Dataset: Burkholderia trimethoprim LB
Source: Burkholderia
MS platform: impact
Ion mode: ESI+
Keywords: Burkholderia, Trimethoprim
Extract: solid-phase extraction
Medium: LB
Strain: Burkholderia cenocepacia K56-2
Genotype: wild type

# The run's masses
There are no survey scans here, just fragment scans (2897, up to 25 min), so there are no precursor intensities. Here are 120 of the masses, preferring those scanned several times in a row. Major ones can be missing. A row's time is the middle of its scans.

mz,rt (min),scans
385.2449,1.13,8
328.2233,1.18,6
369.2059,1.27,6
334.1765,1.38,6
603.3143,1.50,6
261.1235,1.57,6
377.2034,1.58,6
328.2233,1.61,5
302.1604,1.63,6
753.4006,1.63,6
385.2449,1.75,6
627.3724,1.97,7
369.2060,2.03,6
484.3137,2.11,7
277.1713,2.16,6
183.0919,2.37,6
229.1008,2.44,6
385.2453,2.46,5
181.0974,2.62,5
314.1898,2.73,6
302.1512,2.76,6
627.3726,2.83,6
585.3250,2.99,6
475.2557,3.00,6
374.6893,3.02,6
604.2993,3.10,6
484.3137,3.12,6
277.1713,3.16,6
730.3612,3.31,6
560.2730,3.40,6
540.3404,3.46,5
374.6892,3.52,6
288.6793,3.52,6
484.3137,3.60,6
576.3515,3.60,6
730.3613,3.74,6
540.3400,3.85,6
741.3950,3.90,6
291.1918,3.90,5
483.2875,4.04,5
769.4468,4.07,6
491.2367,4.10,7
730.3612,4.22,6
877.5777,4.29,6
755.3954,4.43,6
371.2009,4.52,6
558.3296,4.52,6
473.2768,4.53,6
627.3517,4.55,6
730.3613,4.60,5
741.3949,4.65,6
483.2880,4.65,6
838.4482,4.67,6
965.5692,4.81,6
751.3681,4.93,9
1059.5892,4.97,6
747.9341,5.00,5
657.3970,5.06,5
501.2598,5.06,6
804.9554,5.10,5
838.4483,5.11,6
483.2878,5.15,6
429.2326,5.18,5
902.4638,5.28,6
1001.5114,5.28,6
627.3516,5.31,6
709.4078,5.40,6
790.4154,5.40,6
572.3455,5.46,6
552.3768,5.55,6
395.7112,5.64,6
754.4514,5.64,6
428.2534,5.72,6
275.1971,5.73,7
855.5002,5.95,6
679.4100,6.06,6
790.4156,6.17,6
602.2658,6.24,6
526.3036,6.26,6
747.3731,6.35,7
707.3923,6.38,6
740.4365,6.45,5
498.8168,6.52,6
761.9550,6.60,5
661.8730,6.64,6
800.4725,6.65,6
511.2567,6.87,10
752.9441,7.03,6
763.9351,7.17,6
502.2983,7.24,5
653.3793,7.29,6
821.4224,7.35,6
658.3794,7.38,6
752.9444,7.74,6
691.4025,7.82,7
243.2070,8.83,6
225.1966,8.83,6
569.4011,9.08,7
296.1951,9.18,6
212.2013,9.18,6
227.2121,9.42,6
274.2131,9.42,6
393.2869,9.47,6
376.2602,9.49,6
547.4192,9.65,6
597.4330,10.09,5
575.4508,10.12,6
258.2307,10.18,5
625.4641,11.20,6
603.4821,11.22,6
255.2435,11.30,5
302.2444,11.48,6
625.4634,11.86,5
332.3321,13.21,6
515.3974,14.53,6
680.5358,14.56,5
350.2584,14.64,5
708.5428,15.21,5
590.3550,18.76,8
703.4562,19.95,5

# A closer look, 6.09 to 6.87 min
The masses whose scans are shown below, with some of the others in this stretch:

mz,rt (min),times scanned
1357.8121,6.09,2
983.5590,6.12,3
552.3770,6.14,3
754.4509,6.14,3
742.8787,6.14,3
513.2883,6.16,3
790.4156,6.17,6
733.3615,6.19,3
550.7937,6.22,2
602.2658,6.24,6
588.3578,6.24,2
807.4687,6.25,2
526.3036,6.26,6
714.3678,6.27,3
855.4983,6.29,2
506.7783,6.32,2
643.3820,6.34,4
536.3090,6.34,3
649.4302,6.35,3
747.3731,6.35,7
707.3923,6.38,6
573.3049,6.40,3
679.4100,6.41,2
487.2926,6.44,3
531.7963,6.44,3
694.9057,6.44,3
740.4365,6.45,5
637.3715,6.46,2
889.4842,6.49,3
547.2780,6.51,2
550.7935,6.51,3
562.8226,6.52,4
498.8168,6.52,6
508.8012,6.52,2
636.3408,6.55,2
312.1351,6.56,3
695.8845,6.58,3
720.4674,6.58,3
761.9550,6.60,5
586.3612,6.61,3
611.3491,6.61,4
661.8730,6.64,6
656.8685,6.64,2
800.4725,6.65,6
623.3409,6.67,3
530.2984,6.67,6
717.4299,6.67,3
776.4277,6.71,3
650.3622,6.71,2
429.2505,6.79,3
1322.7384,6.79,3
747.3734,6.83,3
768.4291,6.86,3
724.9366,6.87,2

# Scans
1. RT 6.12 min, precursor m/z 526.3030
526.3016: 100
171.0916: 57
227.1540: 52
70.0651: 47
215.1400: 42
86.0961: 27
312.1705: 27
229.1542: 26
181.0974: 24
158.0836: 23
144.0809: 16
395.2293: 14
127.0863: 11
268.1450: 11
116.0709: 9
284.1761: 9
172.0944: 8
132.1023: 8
Ion formula probably C28H40N5O5+. Confidence 0.66.
Candidates for C28H39N5O5 [M+H]+, with the chance of each:
  CC(C)CC1NC(C(=O)NCC(=O)N2CCCC2C(=O)NC(C(=O)O)C(C)C)Cc2c[nH]c3cccc1c23 (in silico): 0.11
  something else: 0.89
Assigned peaks:
  70.0651: C4H8N+
  86.0961: C5H12N+
  116.0709: C5H10NO2+
  127.0863: C6H11N2O+
  132.1023: C6H14NO2+
  144.0809: C10H10N+
  158.0836: C10H10N2+•
  171.0916: C11H11N2+
  181.0974: C9H13N2O2+
  227.1540: C15H19N2+
  229.1542: C11H21N2O3+
  268.1450: C16H18N3O+
  284.1761: C17H22N3O+
  312.1705: C18H22N3O2+
  395.2293: C19H31N4O5+
  526.3016: C28H40N5O5+ (precursor)

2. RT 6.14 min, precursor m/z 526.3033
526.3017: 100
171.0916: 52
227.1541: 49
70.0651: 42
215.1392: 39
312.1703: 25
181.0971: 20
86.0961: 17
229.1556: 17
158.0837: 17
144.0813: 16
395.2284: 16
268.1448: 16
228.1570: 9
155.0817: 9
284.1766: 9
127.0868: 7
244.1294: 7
Ion formula probably C28H40N5O5+. Confidence 0.66.
Candidates for C28H39N5O5 [M+H]+, with the chance of each:
  CC(C)CC1NC(C(=O)NCC(=O)N2CCCC2C(=O)NC(C(=O)O)C(C)C)Cc2c[nH]c3cccc1c23 (in silico): 0.11
  something else: 0.89
Assigned peaks:
  70.0651: C4H8N+
  86.0961: C5H12N+
  127.0868: C6H11N2O+
  144.0813: C10H10N+
  155.0817: C7H11N2O2+
  158.0837: C10H10N2+•
  171.0916: C11H11N2+
  181.0971: C9H13N2O2+
  215.1392: C10H19N2O3+
  227.1541: C15H19N2+
  244.1294: C10H18N3O4+
  268.1448: C16H18N3O+
  284.1766: C19H24O2+•
  312.1703: C18H22N3O2+
  395.2284: C19H31N4O5+
  526.3017: C28H40N5O5+ (precursor)

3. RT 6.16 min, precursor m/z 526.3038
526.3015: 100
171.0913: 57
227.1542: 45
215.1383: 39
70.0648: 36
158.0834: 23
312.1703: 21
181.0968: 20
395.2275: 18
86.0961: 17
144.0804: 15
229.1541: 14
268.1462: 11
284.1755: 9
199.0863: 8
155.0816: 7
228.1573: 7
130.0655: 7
Ion formula probably C28H40N5O5+. Confidence 0.66.
Candidates for C28H39N5O5 [M+H]+, with the chance of each:
  CC(C)CC1NC(C(=O)NCC(=O)N2CCCC2C(=O)NC(C(=O)O)C(C)C)Cc2c[nH]c3cccc1c23 (in silico): 0.11
  something else: 0.89
Assigned peaks:
  70.0648: C4H8N+
  86.0961: C5H12N+
  130.0655: C9H8N+
  144.0804: C10H10N+
  155.0816: C7H11N2O2+
  158.0834: C10H10N2+•
  171.0913: C11H11N2+
  181.0968: C9H13N2O2+
  199.0863: C12H11N2O+
  215.1383: C10H19N2O3+
  227.1542: C15H19N2+
  229.1541: C11H21N2O3+
  268.1462: C18H20O2+•
  284.1755: C17H22N3O+
  312.1703: C18H22N3O2+
  395.2275: C19H31N4O5+
  526.3015: C28H40N5O5+ (precursor)

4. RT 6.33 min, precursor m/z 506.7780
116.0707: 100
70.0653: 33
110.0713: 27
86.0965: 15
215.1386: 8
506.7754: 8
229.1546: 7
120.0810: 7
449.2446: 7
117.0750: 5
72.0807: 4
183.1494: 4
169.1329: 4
Fragments with one fitting formula: 120.0810 C8H10N+, 116.0707 C5H10NO2+, 110.0713 C5H8N3+, 86.0965 C5H12N+, 70.0653 C4H8N+. Often a marker: 110.0713 (histidine immonium), 70.0653 (proline immonium); isomers are possible. Formula: undetermined. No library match.

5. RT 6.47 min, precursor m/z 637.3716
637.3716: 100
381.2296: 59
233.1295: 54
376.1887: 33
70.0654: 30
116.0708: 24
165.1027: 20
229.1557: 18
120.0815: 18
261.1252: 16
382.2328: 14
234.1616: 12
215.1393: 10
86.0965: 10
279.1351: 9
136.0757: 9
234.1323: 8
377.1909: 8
Fragments with one fitting formula: 136.0757 C8H10NO+, 116.0708 C5H10NO2+, 86.0965 C5H12N+, 70.0654 C4H8N+. Often a marker: 136.0757 (tyrosine immonium), 86.0965 (leucine or isoleucine immonium), 70.0654 (proline immonium); isomers are possible. Formula: undetermined. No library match.

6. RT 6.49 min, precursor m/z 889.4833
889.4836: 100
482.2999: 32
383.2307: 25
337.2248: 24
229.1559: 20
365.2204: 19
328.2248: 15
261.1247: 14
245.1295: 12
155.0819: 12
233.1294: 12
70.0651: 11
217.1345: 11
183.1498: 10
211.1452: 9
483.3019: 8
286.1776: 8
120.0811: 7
Ion formula probably C46H65N8O10+. Confidence 0.62.
Assigned peaks:
  70.0651: C4H8N+
  120.0811: C8H10N+
  155.0819: C7H11N2O2+
  183.1498: C10H19N2O+
  286.1776: C14H20N7+
  328.2248: C17H26N7+
  383.2307: C19H27N8O+
  482.2999: C28H40N3O4+
  889.4836: C46H65N8O10+ (precursor)

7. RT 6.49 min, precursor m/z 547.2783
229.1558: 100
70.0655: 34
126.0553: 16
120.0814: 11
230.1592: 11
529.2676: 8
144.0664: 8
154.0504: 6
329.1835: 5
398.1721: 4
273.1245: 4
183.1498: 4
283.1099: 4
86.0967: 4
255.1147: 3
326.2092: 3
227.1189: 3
Fragments with one fitting formula: 126.0553 C6H8NO2+, 70.0655 C4H8N+. Often a marker: 70.0655 (proline immonium); isomers are possible. Formula: undetermined. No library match.

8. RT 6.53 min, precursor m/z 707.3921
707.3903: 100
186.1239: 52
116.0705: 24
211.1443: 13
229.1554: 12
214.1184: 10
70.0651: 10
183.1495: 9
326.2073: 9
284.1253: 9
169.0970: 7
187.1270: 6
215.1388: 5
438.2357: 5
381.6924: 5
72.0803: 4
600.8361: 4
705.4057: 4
Fragments with one fitting formula: 169.0970 C8H13N2O2+, 116.0705 C5H10NO2+, 72.0803 C4H10N+, 70.0651 C4H8N+. Often a marker: 70.0651 (proline immonium); isomers are possible. Formula: undetermined. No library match.

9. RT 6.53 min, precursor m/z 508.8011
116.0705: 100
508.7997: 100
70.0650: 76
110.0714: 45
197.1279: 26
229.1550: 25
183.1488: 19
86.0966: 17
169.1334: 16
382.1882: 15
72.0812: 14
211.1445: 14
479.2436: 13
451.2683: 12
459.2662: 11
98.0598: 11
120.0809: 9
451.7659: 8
Fragments with one fitting formula: 169.1334 C9H17N2O+, 120.0809 C8H10N+, 116.0705 C5H10NO2+, 110.0714 C5H8N3+, 98.0598 C5H8NO+, 86.0966 C5H12N+, 72.0812 C4H10N+, 70.0650 C4H8N+. Often a marker: 110.0714 (histidine immonium), 86.0966 (leucine or isoleucine immonium), 70.0650 (proline immonium); isomers are possible. Formula: undetermined. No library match.

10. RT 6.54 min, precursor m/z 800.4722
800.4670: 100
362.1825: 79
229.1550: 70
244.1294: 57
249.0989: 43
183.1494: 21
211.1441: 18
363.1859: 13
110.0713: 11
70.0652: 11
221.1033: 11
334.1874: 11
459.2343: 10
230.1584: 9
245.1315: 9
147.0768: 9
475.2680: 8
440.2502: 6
Fragments with one fitting formula: 110.0713 C5H8N3+, 70.0652 C4H8N+. Formula: undetermined. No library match.

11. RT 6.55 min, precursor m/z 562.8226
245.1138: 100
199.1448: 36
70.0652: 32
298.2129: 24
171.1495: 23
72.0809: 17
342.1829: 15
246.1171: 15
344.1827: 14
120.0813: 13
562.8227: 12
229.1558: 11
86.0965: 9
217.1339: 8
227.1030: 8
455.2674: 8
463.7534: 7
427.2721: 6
Fragments with one fitting formula: 171.1495 C9H19N2O+, 86.0965 C5H12N+, 72.0809 C4H10N+, 70.0652 C4H8N+. Often a marker: 70.0652 (proline immonium); isomers are possible. Formula: undetermined. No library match.

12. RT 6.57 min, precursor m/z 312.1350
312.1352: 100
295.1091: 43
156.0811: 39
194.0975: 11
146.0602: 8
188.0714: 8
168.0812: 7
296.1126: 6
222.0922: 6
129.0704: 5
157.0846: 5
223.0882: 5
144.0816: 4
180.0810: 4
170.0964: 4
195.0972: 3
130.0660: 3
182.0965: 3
Ion formula probably C17H18N3O3+. This spectrum alone may not be enough to confirm it.

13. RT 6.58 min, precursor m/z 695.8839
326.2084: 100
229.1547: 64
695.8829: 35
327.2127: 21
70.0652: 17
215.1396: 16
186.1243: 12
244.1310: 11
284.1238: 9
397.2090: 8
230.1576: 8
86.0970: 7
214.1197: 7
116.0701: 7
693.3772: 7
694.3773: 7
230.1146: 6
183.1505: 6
Fragments with one fitting formula: 116.0701 C5H10NO2+, 70.0652 C4H8N+. Often a marker: 70.0652 (proline immonium); isomers are possible. Formula: undetermined. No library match.

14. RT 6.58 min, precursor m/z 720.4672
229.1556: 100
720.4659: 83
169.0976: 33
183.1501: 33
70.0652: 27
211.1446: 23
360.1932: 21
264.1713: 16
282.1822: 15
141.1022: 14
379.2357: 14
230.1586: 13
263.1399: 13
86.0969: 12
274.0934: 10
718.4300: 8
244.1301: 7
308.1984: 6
Ion formula probably C36H62N7O8+. Confidence 0.74.
Assigned peaks:
  70.0652: C4H8N+
  86.0969: C5H12N+
  141.1022: C7H13N2O+
  169.0976: C8H13N2O2+
  211.1446: C11H19N2O2+
  244.1301: C11H14N7+
  264.1713: C14H22N3O2+
  274.0934: C12H12N5O3+
  282.1822: C16H26O4+•
  360.1932: C20H22N7+
  720.4659: C36H62N7O8+ (precursor)

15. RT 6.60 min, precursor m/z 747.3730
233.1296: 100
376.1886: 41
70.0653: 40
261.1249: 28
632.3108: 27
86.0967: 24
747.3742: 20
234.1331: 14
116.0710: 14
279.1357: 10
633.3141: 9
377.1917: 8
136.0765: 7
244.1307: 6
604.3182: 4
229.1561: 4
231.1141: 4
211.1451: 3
Ion C39H51N6O9+, likely [M+H]+ of C39H50N6O9; structure open. Confidence 0.99. Class: Polypeptides.
Candidates for C39H50N6O9 [M+H]+, with the chance of each:
  CC(C)CC(NC(=O)C(Cc1ccccc1)NC(=O)C1CCC(=O)N1)C(=O)N1CCCC1C(=O)NC(Cc1ccc(O)cc1)C(=O)N1CCCC1C(=O)O (in silico): 0.16
  something else: 0.84
Assigned peaks:
  70.0653: C4H8N+
  86.0967: C5H12N+
  116.0710: C5H10NO2+
  136.0765: C8H10NO+
  261.1249: C17H15N3+•
  279.1357: C15H15N6+
  604.3182: C38H42N3O4+
  632.3108: C37H40N6O4+•
  747.3742: C39H51N6O9+ (precursor)

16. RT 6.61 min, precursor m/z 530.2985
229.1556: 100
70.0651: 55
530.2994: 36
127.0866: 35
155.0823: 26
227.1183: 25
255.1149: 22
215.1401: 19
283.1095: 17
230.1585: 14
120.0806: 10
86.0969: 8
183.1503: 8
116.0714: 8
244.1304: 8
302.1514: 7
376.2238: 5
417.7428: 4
Ion C27H40N5O6+, likely [M+H]+ of C27H39N5O6; structure open. Confidence 0.95. Class: Polypeptides.
Candidates for C27H39N5O6 [M+H]+, with the chance of each:
  CCC(C)C(NC(=O)C1CCCN1C(=O)C(Cc1ccccc1)NC(=O)C1CCCN1C(=O)CN)C(=O)O: 0.49
  CC(C)CC(NC(=O)C1CCCN1C(=O)C(Cc1ccccc1)NC(=O)C1CCCN1C(=O)CN)C(=O)O: 0.21
  something else: 0.30
Assigned peaks:
  70.0651: C4H8N+
  86.0969: C5H12N+
  116.0714: C5H10NO2+
  120.0806: C8H10N+
  127.0866: C6H11N2O+
  155.0823: C7H11N2O2+
  227.1183: C14H15N2O+
  283.1095: C19H13N3+•
  530.2994: C27H40N5O6+ (precursor)

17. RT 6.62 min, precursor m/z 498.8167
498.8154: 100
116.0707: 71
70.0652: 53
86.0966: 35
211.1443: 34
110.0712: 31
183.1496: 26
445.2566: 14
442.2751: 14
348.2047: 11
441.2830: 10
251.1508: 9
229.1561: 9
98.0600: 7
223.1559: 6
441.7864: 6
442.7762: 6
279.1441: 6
Fragments with one fitting formula: 116.0707 C5H10NO2+, 110.0712 C5H8N3+, 98.0600 C5H8NO+, 86.0966 C5H12N+, 70.0652 C4H8N+. Often a marker: 110.0712 (histidine immonium), 86.0966 (leucine or isoleucine immonium), 70.0652 (proline immonium); isomers are possible. Formula: undetermined. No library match.

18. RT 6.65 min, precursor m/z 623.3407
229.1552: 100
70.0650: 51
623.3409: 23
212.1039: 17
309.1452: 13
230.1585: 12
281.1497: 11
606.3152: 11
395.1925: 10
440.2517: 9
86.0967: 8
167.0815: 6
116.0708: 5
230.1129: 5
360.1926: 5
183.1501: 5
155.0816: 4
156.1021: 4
Ion C29H47N6O9+, likely [M+H]+ of C29H46N6O9; structure open. Confidence 0.72.
Assigned peaks:
  70.0650: C4H8N+
  86.0967: C5H12N+
  116.0708: C5H10NO2+
  155.0816: C7H11N2O2+
  156.1021: C8H14NO2+
  167.0815: C8H11N2O2+
  212.1039: C11H16O4+•
  229.1552: C11H21N2O3+
  230.1129: C9H16N3O4+
  395.1925: C18H27N4O6+
  623.3409: C29H47N6O9+ (precursor)

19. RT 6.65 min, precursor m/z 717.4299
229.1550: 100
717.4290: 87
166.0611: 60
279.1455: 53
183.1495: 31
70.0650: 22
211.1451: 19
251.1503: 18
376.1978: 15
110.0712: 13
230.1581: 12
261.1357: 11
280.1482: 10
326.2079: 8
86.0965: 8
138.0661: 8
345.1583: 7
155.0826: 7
Ion C35H57N8O8+, likely [M+H]+ of C35H56N8O8; structure open. Confidence 0.83.
Assigned peaks:
  70.0650: C4H8N+
  86.0965: C5H12N+
  110.0712: C5H8N3+
  138.0661: C6H8N3O+
  166.0611: C7H8N3O2+
  183.1495: C10H19N2O+
  229.1550: C11H21N2O3+
  251.1503: C12H19N4O2+
  261.1357: C15H19NO3+•
  279.1455: C13H19N4O3+
  376.1978: C18H26N5O4+
  717.4290: C35H57N8O8+ (precursor)

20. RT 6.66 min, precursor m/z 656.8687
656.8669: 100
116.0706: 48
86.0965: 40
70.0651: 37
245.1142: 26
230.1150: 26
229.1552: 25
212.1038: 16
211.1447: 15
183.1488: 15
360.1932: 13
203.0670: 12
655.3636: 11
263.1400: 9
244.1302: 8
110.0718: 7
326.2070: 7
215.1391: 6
Fragments with one fitting formula: 116.0706 C5H10NO2+, 86.0965 C5H12N+, 70.0651 C4H8N+. Often a marker: 86.0965 (leucine or isoleucine immonium), 70.0651 (proline immonium); isomers are possible. Formula: undetermined. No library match.

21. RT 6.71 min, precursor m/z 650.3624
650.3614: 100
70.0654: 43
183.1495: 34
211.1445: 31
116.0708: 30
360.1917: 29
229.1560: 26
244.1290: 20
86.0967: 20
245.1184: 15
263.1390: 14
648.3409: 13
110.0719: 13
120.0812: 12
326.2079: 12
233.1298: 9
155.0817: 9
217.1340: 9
Fragments with one fitting formula: 155.0817 C7H11N2O2+, 116.0708 C5H10NO2+, 86.0967 C5H12N+, 70.0654 C4H8N+. Often a marker: 86.0967 (leucine or isoleucine immonium), 70.0654 (proline immonium); isomers are possible. Formula: undetermined. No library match.

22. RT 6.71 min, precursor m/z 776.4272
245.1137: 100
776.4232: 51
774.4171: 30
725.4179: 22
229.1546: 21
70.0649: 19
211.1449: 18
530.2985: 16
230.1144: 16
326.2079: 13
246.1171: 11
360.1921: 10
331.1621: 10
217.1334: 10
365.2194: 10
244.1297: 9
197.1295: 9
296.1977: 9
Fragments with one fitting formula: 70.0649 C4H8N+. Often a marker: 70.0649 (proline immonium); isomers are possible. Formula: undetermined. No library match.

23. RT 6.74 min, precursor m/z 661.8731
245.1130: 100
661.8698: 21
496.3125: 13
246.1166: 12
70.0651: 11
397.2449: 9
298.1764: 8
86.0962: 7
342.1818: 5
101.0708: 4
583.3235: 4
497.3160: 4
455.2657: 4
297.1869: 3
Fragments with one fitting formula: 86.0962 C5H12N+, 70.0651 C4H8N+. Formula: undetermined. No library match.

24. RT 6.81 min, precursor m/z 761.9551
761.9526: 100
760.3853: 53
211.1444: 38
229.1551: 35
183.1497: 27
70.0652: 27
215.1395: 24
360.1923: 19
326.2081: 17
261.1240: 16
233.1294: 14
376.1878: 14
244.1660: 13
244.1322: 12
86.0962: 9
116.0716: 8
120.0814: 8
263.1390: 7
Fragments with one fitting formula: 86.0962 C5H12N+, 70.0652 C4H8N+. Often a marker: 86.0962 (leucine or isoleucine immonium), 70.0652 (proline immonium); isomers are possible. Formula: undetermined. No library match.

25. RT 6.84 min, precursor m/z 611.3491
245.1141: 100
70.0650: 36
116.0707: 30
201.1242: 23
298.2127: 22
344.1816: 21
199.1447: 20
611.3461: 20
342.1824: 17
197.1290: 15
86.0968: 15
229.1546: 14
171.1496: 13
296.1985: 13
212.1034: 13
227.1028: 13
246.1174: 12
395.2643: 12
Fragments with one fitting formula: 171.1496 C9H19N2O+, 116.0707 C5H10NO2+, 86.0968 C5H12N+, 70.0650 C4H8N+. Often a marker: 70.0650 (proline immonium); isomers are possible. Formula: undetermined. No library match.

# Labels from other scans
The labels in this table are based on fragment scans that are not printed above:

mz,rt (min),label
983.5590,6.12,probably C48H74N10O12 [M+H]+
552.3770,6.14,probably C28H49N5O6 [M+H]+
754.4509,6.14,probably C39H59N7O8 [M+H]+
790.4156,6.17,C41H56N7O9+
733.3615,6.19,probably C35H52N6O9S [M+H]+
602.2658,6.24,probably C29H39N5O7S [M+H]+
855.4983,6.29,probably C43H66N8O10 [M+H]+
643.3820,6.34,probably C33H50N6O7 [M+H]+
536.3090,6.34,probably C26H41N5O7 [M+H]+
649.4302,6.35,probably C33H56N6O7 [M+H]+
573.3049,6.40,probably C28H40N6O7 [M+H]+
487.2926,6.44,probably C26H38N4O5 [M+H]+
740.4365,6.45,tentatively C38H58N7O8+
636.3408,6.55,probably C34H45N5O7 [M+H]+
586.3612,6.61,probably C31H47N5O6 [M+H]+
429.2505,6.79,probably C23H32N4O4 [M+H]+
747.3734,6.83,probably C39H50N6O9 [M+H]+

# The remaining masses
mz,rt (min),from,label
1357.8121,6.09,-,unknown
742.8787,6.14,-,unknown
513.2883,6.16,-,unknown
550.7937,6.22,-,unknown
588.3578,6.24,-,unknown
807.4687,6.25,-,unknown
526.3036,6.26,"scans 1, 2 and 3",tentatively C28H40N5O5+
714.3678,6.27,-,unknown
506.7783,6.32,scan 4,unknown
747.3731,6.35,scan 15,probably C39H50N6O9 [M+H]+
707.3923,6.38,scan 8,unknown
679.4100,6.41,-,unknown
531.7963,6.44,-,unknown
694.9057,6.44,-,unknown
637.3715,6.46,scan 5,unknown
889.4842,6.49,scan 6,tentatively C46H65N8O10+
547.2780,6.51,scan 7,unknown
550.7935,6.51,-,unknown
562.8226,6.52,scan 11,unknown
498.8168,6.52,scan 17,unknown
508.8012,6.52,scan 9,unknown
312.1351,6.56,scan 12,tentatively C17H18N3O3+
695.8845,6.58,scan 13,unknown
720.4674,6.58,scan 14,tentatively C36H62N7O8+
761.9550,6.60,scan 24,unknown
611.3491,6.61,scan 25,unknown
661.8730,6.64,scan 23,unknown
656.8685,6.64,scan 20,unknown
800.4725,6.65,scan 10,unknown
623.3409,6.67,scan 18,probably C29H46N6O9 [M+H]+
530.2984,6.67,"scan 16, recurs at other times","probably C27H39N5O6 [M+H]+ (perhaps background, or a peak's tail)"
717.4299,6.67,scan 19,probably C35H56N8O8 [M+H]+
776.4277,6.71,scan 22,unknown
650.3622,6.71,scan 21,unknown
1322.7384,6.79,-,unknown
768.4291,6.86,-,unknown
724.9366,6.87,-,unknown